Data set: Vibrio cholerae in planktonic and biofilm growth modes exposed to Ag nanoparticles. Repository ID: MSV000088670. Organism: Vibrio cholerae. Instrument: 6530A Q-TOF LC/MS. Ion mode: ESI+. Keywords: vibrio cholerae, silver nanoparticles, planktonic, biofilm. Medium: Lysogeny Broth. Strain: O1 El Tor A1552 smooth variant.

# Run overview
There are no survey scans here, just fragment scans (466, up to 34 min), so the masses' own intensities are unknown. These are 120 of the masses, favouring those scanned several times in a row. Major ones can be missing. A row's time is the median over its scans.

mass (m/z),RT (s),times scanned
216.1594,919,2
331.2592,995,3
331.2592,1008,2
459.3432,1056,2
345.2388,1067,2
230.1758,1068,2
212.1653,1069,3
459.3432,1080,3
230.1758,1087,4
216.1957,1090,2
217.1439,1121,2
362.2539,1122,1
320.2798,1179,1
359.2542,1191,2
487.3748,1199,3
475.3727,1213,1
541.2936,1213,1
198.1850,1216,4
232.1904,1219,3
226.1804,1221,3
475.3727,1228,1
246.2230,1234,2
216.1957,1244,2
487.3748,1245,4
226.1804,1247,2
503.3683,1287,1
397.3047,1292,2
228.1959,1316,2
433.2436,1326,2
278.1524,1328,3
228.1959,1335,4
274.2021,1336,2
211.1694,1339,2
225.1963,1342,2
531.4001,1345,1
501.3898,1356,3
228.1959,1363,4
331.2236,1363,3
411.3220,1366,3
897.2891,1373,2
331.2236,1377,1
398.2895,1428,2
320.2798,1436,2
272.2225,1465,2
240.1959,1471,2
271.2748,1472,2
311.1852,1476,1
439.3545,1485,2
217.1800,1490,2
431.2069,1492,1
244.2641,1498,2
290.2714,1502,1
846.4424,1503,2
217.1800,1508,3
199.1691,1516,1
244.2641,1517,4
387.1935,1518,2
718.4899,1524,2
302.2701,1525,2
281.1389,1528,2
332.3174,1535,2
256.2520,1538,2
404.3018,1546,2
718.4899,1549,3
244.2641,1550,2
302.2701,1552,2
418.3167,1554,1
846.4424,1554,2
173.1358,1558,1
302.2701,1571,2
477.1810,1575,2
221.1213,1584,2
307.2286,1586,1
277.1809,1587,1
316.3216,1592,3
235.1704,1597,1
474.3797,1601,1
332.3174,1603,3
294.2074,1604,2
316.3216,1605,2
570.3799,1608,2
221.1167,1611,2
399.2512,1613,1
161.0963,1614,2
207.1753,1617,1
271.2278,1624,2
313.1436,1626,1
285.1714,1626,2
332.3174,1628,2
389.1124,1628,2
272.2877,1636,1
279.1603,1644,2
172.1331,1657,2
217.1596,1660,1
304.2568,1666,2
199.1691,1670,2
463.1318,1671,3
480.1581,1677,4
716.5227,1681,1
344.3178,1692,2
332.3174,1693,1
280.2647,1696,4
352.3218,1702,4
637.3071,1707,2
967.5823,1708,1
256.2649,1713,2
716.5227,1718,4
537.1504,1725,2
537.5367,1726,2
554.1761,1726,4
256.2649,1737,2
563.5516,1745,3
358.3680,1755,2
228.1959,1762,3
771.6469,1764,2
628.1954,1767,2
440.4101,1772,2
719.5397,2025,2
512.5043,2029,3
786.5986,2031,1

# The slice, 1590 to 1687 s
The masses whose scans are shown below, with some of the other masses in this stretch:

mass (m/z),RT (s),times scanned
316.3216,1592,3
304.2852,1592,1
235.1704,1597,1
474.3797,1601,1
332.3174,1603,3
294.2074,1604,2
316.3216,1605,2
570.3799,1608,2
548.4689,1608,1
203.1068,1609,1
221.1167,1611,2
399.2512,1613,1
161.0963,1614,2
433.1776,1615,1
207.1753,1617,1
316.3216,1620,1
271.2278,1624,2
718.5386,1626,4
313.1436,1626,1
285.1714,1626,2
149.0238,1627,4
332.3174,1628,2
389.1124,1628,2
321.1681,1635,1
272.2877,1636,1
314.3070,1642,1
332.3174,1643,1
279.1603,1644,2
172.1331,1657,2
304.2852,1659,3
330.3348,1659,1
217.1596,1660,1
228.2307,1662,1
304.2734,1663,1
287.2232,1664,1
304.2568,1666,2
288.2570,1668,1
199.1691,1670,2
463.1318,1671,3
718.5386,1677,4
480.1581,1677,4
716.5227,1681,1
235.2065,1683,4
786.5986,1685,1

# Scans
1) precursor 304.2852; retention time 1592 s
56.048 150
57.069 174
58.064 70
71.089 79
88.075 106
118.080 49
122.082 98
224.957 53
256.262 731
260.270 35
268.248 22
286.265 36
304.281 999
Ion formula C17H38NO3+; adduct and structure open. Confidence 0.98. Class: Organonitrogen compounds.
Peak assignments: 57.069 = C4H9+; 58.064 = C3H8N+; 88.075 = C4H10NO+; 122.082 = C4H12NO3+; 256.262 = C16H34NO+; 304.281 = C17H38NO3+ precursor
Chance of each structure for C17H37NO3 [M+H]+: N,N-bis(2-hydroxyethyl)tridecan-1-amine oxide, CCCCCCCCCCCCC[N+]([O-])(CCO)CCO 0.50; not listed 0.50

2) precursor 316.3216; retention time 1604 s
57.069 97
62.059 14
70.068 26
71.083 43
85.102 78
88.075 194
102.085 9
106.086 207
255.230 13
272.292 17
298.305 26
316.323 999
Ion formula C19H42NO2+; adduct and structure open. Confidence 1.00.
Peak assignments: 57.069 = C4H9+; 85.102 = C6H13+; 316.323 = C19H42NO2+ precursor

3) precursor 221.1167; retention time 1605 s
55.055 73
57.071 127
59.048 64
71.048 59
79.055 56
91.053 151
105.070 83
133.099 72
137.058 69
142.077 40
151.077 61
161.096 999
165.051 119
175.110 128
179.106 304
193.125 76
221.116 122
Ion formula C13H17O3+; adduct and structure open. Confidence 1.00.
Peak assignments: 55.055 = C4H7+; 57.071 = C4H9+; 59.048 = C3H7O+; 71.048 = C4H7O+; 79.055 = C6H7+; 91.053 = C7H7+; 105.070 = C8H9+; 137.058 = C8H9O2+; 161.096 = C11H13O+; 175.110 = C12H15O+; 179.106 = C11H15O2+; 221.116 = C13H17O3+ precursor

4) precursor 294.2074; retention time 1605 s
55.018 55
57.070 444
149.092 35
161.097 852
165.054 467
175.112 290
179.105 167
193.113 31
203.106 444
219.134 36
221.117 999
Ion formula C17H28NO3+; adduct and structure open. Confidence 1.00. Class: Benzene and substituted derivatives.
Peak assignments: 55.018 = C3H3O+; 57.070 = C4H9+; 161.097 = C11H13O+; 165.054 = C9H9O3+; 175.112 = C12H15O+; 179.105 = C11H15O2+; 221.117 = C13H17O3+

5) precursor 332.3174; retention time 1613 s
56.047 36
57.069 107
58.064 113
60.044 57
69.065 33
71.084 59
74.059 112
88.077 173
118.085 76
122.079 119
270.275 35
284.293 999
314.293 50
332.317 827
Ion formula C19H42NO3+; adduct and structure open. Confidence 0.92.
Peak assignments: 57.069 = C4H9+; 58.064 = C3H8N+; 60.044 = C2H6NO+; 71.084 = C5H11+; 74.059 = C3H8NO+; 88.077 = C4H10NO+; 118.085 = C5H12NO2+; 284.293 = C18H38NO+; 332.317 = C19H42NO3+ precursor

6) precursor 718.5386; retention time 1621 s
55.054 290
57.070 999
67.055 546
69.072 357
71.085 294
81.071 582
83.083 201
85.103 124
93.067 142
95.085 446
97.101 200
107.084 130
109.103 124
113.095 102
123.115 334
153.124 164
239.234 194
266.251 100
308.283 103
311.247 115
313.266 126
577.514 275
Ion formula C39H77NO8P+; adduct and structure open. Confidence 0.98. Class: Glycerophospholipids.
Peak assignments: 55.054 = C4H7+; 57.070 = C4H9+; 67.055 = C5H7+; 71.085 = C5H11+; 81.071 = C6H9+; 95.085 = C7H11+; 97.101 = C7H13+; 107.084 = C8H11+; 113.095 = C7H13O+; 123.115 = C9H15+; 577.514 = C37H69O4+

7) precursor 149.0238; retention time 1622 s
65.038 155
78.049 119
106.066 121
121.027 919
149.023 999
Ion formula C8H5O3+; adduct and structure open. May be an in-source fragment. Confidence 0.98.
Peak assignments: 65.038 = C5H5+; 121.027 = C7H5O2+; 149.023 = C8H5O3+ precursor

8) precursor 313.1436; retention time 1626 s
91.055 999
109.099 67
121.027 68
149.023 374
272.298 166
[M+H]+ of C19H20O4: Benzyl butyl phthalate, CCCCOC(=O)c1ccccc1C(=O)OCc1ccccc1, or an isomer much like it. Confidence 0.92. Class: Benzene and substituted derivatives.
Peak assignments: 91.055 = C7H7+; 121.027 = C7H5O2+; 149.023 = C8H5O3+

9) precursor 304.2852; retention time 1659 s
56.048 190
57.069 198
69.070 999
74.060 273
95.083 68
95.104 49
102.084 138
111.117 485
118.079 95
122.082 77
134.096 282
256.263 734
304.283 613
Ion formula C17H38NO3+; adduct and structure open. Confidence 0.93.
Peak assignments: 56.048 = C3H6N+; 57.069 = C4H9+; 69.070 = C5H9+; 74.060 = C3H8NO+; 111.117 = C8H15+; 122.082 = C4H12NO3+; 256.263 = C16H34NO+; 304.283 = C17H38NO3+ precursor
Chance of each structure for C17H37NO3 [M+H]+: N,N-bis(2-hydroxyethyl)tridecan-1-amine oxide, CCCCCCCCCCCCC[N+]([O-])(CCO)CCO 0.21; not listed 0.79

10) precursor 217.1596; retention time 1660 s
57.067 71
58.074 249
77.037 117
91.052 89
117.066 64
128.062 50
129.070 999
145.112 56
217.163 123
Ion formula C15H21O+; adduct and structure open. Confidence 1.00.
Peak assignments: 77.037 = C6H5+; 129.070 = C10H9+

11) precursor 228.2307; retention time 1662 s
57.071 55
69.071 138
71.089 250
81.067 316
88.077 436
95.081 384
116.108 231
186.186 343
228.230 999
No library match. No confident formula.

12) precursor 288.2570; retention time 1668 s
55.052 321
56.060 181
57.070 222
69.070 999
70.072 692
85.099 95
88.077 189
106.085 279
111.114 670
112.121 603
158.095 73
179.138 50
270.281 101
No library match. No confident formula. By mass alone: 88.077 C4H10NO+, 69.070 C5H9+, 57.070 C4H9+.

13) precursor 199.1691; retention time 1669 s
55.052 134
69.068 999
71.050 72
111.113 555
Ion formula C12H23O2+; adduct and structure open. Confidence 1.00.
Peak assignments: 69.068 = C5H9+; 71.050 = C4H7O+

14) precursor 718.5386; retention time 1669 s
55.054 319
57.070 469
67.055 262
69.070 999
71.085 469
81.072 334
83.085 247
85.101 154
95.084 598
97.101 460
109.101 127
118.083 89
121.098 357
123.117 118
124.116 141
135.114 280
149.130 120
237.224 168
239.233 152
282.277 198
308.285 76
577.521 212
Lipid PE 34:1 (C39H76NO8P, [M+H]+); chains and positions are not fixed. Confidence 0.92.
Peak assignments: 55.054 = C4H7+; 57.070 = C4H9+; 67.055 = C5H7+; 69.070 = C5H9+; 71.085 = C5H11+; 83.085 = C6H11+; 85.101 = C6H13+; 95.084 = C7H11+; 97.101 = C7H13+; 109.101 = C8H13+; 123.117 = C9H15+; 282.277 = C18H36NO+; 577.521 = C37H69O4+

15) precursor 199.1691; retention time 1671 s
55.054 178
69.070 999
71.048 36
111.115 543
Ion formula C12H23O2+; adduct and structure open. Confidence 1.00.
Peak assignments: 55.054 = C4H7+; 69.070 = C5H9+; 111.115 = C8H15+

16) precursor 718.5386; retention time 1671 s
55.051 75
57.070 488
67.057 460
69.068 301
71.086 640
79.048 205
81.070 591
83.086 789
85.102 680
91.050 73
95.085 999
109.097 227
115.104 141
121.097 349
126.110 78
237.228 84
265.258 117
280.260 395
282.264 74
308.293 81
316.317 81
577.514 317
Level 3: PE 34:1 | C39H76NO8P | [M+H]+. Only the total of carbons and double bonds is known.
Peak assignments: 57.070 = C4H9+; 69.068 = C5H9+; 71.086 = C5H11+; 81.070 = C6H9+; 83.086 = C6H11+; 85.102 = C6H13+; 95.085 = C7H11+; 308.293 = C20H38NO+

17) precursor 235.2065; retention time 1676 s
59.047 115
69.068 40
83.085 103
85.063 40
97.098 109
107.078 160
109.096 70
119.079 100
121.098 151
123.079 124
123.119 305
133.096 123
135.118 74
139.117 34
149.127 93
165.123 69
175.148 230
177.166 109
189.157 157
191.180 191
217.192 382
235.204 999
Tentative composition C16H27O+.

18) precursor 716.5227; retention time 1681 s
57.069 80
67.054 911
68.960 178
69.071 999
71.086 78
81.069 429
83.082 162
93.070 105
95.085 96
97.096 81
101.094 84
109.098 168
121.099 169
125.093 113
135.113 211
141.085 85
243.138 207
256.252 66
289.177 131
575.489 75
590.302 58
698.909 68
Ion C39H75NO8P+, likely [M+NH4]+ of C39H71O8P; structure open. Confidence 0.72. Class: Glycerophospholipids.
Peak assignments: 57.069 = C4H9+; 67.054 = C5H7+; 69.071 = C5H9+; 71.086 = C5H11+; 81.069 = C6H9+; 93.070 = C7H9+; 95.085 = C7H11+; 243.138 = C16H19O2+; 289.177 = C18H25O3+

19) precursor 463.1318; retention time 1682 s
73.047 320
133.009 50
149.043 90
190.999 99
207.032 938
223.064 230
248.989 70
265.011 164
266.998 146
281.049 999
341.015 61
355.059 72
Reads as siloxane background ion. Confidence 0.95.

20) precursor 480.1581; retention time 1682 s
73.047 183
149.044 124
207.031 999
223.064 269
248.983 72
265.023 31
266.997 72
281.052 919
Reads as siloxane background ion. Confidence 0.95.

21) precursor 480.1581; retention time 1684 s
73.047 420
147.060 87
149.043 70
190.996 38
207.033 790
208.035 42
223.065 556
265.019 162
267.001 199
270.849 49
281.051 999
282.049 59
Reads as siloxane background ion. Confidence 0.95.

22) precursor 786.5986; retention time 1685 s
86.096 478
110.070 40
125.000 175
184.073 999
Ion formula C44H85NO8P+; adduct and structure open. Confidence 1.00. Class: Glycerophospholipids.
Peak assignments: 86.096 = C5H12N+; 125.000 = C2H6O4P+; 184.073 = C5H15NO4P+

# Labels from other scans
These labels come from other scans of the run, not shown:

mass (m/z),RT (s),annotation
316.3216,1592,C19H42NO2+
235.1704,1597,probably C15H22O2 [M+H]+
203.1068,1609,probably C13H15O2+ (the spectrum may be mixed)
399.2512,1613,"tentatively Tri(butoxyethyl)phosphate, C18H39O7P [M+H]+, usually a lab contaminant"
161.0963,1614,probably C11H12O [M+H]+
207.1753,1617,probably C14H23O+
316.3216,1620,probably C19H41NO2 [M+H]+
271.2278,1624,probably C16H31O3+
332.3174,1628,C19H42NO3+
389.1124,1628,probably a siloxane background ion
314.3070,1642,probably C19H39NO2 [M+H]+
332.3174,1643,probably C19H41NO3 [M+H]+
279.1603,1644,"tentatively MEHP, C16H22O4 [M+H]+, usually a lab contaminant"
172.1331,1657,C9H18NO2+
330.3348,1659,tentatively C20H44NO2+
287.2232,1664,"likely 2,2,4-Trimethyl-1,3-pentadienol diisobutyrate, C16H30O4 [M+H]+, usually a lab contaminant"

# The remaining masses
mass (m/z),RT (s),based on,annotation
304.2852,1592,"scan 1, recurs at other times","C17H38NO3+ (perhaps background, or a peak's tail)"
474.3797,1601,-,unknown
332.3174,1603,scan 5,C19H42NO3+
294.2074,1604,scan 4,C17H28NO3+
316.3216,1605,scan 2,C19H42NO2+
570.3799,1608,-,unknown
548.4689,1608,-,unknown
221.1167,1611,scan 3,C13H17O3+
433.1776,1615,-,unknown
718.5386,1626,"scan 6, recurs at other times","C39H77NO8P+ (perhaps background, or a peak's tail)"
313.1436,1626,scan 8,"Benzyl butyl phthalate or an isomer, C19H20O4 [M+H]+, usually a lab contaminant"
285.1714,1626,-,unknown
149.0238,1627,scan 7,C8H5O3+
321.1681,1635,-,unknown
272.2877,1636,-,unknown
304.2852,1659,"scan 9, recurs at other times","C17H38NO3+ (perhaps background, or a peak's tail)"
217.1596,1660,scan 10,C15H21O+
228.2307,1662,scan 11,unknown
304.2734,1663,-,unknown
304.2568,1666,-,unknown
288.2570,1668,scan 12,unknown
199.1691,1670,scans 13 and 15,C12H23O2+
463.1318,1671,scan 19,probably a siloxane background ion
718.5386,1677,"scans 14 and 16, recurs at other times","PE 34:1, C39H76NO8P [M+H]+ (perhaps background, or a peak's tail)"
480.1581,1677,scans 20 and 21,probably a siloxane background ion
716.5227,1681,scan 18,probably C39H71O8P [M+NH4]+
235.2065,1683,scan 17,tentatively C16H27O+
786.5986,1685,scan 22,C44H85NO8P+